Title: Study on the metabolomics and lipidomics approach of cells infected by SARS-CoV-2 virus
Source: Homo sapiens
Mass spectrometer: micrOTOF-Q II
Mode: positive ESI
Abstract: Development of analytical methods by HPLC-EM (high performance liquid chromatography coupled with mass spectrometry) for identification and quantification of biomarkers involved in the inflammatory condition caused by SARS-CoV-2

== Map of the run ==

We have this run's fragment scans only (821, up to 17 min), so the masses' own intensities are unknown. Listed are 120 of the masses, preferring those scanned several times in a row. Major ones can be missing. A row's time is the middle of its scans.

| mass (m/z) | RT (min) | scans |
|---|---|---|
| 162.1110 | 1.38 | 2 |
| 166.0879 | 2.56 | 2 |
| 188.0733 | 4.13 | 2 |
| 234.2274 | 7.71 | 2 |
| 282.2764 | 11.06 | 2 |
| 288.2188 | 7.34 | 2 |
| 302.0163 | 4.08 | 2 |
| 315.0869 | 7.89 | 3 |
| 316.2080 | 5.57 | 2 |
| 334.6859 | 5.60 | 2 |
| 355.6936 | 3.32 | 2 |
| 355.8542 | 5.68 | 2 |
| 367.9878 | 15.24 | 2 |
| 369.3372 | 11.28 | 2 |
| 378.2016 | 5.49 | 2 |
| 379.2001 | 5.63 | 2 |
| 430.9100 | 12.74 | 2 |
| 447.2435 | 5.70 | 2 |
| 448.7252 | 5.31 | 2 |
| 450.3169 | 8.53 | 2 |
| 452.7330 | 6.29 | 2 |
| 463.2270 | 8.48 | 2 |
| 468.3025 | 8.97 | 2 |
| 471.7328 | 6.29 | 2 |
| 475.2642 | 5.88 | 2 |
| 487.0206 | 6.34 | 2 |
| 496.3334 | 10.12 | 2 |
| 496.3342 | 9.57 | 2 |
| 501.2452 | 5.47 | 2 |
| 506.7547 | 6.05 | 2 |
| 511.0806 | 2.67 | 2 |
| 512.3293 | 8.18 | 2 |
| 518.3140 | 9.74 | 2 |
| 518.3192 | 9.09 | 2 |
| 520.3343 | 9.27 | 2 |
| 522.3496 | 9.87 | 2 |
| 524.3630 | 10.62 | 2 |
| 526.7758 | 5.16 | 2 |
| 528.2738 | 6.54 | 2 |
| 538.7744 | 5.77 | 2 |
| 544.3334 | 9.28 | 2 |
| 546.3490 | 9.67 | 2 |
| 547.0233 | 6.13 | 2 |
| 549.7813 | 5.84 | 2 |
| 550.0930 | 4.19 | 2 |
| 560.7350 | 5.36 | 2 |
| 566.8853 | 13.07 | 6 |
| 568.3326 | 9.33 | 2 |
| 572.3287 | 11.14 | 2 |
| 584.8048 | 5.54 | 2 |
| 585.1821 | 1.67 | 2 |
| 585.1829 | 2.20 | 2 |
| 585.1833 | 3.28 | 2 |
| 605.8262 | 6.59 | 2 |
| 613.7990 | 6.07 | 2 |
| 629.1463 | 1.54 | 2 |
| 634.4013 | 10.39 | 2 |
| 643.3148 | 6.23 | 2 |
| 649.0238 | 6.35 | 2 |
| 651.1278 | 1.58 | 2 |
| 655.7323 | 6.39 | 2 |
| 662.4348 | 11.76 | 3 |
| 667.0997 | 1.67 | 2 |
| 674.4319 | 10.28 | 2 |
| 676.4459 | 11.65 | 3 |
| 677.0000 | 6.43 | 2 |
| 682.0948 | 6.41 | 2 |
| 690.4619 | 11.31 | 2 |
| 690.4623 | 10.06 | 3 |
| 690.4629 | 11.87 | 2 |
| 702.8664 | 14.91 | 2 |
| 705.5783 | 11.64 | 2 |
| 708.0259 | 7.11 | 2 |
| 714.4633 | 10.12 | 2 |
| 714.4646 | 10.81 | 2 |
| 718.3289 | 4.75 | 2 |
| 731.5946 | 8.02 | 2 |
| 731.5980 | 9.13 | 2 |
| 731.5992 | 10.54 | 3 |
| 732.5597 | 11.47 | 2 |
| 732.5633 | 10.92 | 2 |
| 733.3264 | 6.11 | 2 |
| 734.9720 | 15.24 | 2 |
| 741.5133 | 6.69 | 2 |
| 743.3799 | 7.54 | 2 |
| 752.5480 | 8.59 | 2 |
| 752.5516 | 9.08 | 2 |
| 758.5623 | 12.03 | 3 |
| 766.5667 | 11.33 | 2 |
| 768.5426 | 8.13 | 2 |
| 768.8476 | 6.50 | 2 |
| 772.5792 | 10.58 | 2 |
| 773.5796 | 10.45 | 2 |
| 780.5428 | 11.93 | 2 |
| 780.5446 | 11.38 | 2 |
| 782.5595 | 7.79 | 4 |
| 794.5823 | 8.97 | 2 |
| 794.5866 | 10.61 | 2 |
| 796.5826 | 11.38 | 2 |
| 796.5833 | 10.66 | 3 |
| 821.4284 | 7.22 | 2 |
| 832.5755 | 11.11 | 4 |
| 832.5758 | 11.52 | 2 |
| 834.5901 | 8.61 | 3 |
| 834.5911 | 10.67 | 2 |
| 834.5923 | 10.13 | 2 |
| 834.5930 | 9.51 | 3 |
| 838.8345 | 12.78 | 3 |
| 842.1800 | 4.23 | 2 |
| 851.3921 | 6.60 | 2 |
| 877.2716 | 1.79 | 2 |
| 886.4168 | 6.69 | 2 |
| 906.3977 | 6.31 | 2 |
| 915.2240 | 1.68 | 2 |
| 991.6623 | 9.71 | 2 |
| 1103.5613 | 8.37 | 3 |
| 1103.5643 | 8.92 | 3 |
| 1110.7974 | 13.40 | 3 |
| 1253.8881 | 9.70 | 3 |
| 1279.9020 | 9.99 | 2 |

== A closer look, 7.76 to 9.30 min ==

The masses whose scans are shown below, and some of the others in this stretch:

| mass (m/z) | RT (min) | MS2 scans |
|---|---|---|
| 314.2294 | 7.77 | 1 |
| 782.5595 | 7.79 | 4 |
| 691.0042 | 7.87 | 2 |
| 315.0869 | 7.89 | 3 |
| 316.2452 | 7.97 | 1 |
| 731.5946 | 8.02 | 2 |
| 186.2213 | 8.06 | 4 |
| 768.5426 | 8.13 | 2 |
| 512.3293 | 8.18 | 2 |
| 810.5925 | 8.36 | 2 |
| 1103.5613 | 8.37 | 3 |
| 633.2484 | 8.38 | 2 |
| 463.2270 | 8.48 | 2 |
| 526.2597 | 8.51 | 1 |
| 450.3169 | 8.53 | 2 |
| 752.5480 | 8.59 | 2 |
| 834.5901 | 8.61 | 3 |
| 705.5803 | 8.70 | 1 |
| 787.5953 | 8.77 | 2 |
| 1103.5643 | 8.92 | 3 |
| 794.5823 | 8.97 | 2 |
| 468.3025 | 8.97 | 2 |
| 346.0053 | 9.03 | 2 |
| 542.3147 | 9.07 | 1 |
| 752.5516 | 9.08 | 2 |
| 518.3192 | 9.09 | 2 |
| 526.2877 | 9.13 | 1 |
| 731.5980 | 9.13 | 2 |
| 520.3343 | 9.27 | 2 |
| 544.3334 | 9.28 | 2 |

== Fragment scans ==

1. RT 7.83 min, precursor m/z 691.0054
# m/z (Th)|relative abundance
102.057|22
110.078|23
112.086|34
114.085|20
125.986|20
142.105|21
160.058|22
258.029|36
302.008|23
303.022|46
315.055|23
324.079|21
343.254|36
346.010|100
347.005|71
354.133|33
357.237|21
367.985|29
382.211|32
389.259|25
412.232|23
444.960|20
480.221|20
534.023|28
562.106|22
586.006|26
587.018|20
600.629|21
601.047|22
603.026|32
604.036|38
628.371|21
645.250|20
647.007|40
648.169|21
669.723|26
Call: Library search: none. No formula scored well. Small ions: 112.086 C5H10N3+.

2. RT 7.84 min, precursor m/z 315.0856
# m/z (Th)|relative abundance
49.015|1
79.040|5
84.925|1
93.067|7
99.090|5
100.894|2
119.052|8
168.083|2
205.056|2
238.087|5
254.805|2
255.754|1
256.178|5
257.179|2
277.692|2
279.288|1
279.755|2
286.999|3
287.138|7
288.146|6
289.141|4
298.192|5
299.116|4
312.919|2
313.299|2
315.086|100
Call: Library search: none. No formula scored well. Small ions: 99.090 C5H11N2+, 79.040 C2H7O3+.

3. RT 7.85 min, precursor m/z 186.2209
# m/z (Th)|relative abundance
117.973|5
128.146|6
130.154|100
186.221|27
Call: Tentative composition C12H28N+. Some main peaks are unassigned, so the spectrum may be mixed.

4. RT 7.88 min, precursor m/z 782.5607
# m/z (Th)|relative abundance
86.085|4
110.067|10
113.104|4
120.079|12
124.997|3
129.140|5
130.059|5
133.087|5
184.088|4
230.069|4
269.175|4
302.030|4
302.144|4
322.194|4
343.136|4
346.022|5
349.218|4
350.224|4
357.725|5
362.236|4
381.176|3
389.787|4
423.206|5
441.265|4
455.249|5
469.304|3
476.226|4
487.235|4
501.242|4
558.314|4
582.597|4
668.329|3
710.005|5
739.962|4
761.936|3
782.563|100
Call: Tentative composition C44H81NO8P+. A better scan would help confirm this.

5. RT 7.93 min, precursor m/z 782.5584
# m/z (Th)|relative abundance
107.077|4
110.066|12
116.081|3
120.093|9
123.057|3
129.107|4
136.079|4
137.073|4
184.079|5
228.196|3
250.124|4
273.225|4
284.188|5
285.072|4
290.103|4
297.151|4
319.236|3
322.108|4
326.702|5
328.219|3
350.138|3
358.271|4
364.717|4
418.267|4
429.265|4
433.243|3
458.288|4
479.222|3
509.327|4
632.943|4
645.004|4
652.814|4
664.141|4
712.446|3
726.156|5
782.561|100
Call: Tentative composition C44H81NO8P+. A better scan would help confirm this.

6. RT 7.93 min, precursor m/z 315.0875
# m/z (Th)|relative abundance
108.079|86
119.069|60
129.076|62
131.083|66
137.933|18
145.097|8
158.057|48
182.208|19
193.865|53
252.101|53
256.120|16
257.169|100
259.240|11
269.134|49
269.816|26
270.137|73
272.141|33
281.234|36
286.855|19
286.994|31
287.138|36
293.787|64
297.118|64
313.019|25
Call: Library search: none. No formula scored well. Small ions: 119.069 C5H11O3+, 108.079 C7H10N+.

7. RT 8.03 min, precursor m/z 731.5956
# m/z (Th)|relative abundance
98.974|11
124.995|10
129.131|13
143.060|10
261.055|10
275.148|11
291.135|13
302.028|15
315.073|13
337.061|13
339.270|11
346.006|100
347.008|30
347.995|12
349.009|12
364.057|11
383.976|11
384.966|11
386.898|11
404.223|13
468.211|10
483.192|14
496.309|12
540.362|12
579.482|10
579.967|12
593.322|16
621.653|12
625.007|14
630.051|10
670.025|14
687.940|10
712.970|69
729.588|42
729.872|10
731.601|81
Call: Tentative composition C41H84N2O6P+. A better scan would help confirm this.

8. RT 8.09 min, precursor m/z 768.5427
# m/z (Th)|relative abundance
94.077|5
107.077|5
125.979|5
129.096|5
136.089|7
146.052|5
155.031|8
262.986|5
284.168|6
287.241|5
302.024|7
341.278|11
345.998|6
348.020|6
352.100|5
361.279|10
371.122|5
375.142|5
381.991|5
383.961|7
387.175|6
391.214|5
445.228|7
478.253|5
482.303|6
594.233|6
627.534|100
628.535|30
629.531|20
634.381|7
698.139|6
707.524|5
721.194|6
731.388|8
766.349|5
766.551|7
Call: Tentative composition C43H79NO8P+.
Assigned peaks:
627.534 = C41H71O4+ (loss of C2H8NO4P)
478.253 = C22H41NO8P+
371.122 = C17H24O7P+

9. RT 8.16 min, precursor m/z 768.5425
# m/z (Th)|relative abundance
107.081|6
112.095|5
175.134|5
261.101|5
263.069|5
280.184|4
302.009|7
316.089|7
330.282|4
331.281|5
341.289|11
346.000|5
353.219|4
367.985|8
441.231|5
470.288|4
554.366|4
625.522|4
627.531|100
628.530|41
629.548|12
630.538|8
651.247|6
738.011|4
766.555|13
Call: Tentatively the lipid PE 38:4 (C43H78NO8P, [M+H]+).
Assigned peaks:
629.548 = C41H73O4+ (loss of C2H6NO4P)
627.531 = C41H71O4+ (loss of C2H8NO4P)
331.281 = C19H39O4+
263.069 = C17H11O3+

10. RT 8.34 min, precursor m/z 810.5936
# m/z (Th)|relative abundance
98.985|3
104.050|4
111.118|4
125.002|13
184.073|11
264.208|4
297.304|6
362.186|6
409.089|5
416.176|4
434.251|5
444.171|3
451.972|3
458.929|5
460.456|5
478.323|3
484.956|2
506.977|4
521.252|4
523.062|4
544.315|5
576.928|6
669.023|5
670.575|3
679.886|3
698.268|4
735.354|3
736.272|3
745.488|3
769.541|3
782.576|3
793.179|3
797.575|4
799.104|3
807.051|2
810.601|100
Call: Fragments are those of a phosphatidylcholine. Mass fits PC 38:4, C46H84NO8P, as [M+H]+. Only the total of carbons and double bonds is known.
Assigned peaks:
810.601 = C46H85NO8P+ (precursor)
782.576 = C45H83O8P+•
670.575 = C43H76NO4+ (loss of C3H9O4P)
544.315 = C28H49O8P+•
362.186 = C20H29NO3P+
184.073 = C5H15NO4P+
104.050 = C7H6N+
98.985 = H4O4P+

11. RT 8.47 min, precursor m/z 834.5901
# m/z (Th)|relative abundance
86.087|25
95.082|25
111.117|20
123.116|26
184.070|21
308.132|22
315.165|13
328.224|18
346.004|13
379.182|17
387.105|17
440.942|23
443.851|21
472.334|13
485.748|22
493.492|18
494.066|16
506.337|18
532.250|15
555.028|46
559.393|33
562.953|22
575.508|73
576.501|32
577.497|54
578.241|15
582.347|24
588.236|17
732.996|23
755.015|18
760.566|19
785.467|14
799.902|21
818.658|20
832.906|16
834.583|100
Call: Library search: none. No formula scored well. Small ions: 123.116 C9H15+, 111.117 C8H15+.

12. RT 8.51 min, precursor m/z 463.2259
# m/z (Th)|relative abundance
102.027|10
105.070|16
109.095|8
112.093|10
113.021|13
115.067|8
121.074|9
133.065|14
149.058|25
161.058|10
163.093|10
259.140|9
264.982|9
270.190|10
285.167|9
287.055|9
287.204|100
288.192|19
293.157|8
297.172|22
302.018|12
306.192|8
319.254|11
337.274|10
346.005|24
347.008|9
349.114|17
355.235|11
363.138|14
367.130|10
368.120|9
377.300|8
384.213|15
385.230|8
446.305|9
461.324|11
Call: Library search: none. No formula scored well. Small ions: 105.070 C8H9+.

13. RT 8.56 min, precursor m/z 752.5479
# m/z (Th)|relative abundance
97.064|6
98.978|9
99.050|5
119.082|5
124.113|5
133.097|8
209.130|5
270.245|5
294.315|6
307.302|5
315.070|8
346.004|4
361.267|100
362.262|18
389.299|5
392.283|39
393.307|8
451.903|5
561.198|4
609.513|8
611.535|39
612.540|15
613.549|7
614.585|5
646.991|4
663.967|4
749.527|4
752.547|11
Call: Tentative composition C43H79NO7P+.

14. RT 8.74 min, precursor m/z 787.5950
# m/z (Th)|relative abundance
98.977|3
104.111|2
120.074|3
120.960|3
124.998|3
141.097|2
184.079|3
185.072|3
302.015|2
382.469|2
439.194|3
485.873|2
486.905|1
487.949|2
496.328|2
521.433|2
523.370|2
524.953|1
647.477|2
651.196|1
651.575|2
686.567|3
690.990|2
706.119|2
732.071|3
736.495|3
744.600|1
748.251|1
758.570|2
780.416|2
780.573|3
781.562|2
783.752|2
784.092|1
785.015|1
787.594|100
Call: Tentative composition C44H85NO8P+. What was isolated is the M+1 isotope of that ion.

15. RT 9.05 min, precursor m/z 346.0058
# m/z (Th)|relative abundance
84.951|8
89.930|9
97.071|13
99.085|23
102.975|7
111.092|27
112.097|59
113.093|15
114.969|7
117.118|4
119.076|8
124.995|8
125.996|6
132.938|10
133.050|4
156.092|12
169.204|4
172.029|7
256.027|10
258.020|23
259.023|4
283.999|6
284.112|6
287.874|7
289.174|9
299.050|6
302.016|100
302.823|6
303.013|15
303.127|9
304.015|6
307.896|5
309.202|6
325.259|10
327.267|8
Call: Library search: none. No formula scored well. Losses from the precursor: CO2 to 302.016. Small ions: 111.092 C6H11N2+.

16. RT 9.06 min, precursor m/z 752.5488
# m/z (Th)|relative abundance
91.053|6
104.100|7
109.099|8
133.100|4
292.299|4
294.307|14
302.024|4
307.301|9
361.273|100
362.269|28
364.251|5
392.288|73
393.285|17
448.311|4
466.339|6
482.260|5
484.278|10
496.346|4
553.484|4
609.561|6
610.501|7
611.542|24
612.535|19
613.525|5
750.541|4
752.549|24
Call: Tentative composition C43H79NO7P+.
Assigned peaks:
752.549 = C43H79NO7P+ (precursor)
484.278 = C25H43NO6P+
392.288 = C20H43NO4P+
362.269 = C22H36NO3+
361.273 = C23H37O3+
292.299 = C20H38N+
133.100 = C10H13+
91.053 = C7H7+

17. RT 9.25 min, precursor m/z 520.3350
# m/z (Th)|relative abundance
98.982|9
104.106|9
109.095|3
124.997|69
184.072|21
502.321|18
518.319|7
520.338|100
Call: Fragments are those of a lysophosphatidylcholine. Mass fits LPC 18:2, C26H50NO7P, as [M+H]+. The chain is known only by its carbons and double bonds.
Assigned peaks:
520.338 = C26H51NO7P+ (precursor)
184.072 = C5H15NO4P+
104.106 = C5H14NO+

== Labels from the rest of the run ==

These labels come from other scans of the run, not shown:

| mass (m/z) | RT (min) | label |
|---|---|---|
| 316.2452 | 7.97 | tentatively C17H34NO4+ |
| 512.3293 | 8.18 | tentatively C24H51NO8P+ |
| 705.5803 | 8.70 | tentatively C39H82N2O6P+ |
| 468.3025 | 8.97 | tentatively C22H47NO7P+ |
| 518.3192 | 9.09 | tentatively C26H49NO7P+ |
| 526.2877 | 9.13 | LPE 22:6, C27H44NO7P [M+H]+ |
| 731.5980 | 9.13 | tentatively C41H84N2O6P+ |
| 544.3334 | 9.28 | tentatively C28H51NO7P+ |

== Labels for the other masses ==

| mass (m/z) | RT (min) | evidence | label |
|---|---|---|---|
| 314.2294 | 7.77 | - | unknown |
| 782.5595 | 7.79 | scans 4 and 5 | tentatively C44H81NO8P+ |
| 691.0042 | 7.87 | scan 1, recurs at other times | unknown (perhaps background, or a peak's tail) |
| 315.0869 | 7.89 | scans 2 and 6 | unknown |
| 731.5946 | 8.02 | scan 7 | tentatively C41H84N2O6P+ |
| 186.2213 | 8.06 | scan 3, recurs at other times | tentatively C12H28N+ (the spectrum may be mixed) (perhaps background, or a peak's tail) |
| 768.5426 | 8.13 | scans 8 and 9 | tentatively PE 38:4, C43H78NO8P [M+H]+ |
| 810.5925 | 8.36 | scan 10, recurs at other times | PC 38:4, C46H84NO8P [M+H]+ (perhaps background, or a peak's tail) |
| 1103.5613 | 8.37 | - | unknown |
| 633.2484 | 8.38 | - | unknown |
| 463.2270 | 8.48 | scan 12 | unknown |
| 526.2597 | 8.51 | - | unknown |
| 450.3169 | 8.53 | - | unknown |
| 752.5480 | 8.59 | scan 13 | tentatively C43H79NO7P+ |
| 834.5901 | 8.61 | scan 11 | unknown |
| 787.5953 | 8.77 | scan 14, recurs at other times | perhaps an isotope peak of C44H85NO8P+ (perhaps background, or a peak's tail) |
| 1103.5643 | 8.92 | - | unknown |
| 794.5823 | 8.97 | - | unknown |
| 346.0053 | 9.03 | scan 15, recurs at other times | unknown (perhaps background, or a peak's tail) |
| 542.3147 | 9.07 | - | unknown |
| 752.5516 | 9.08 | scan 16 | tentatively C43H79NO7P+ |
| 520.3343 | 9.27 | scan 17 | LPC 18:2, C26H50NO7P [M+H]+ |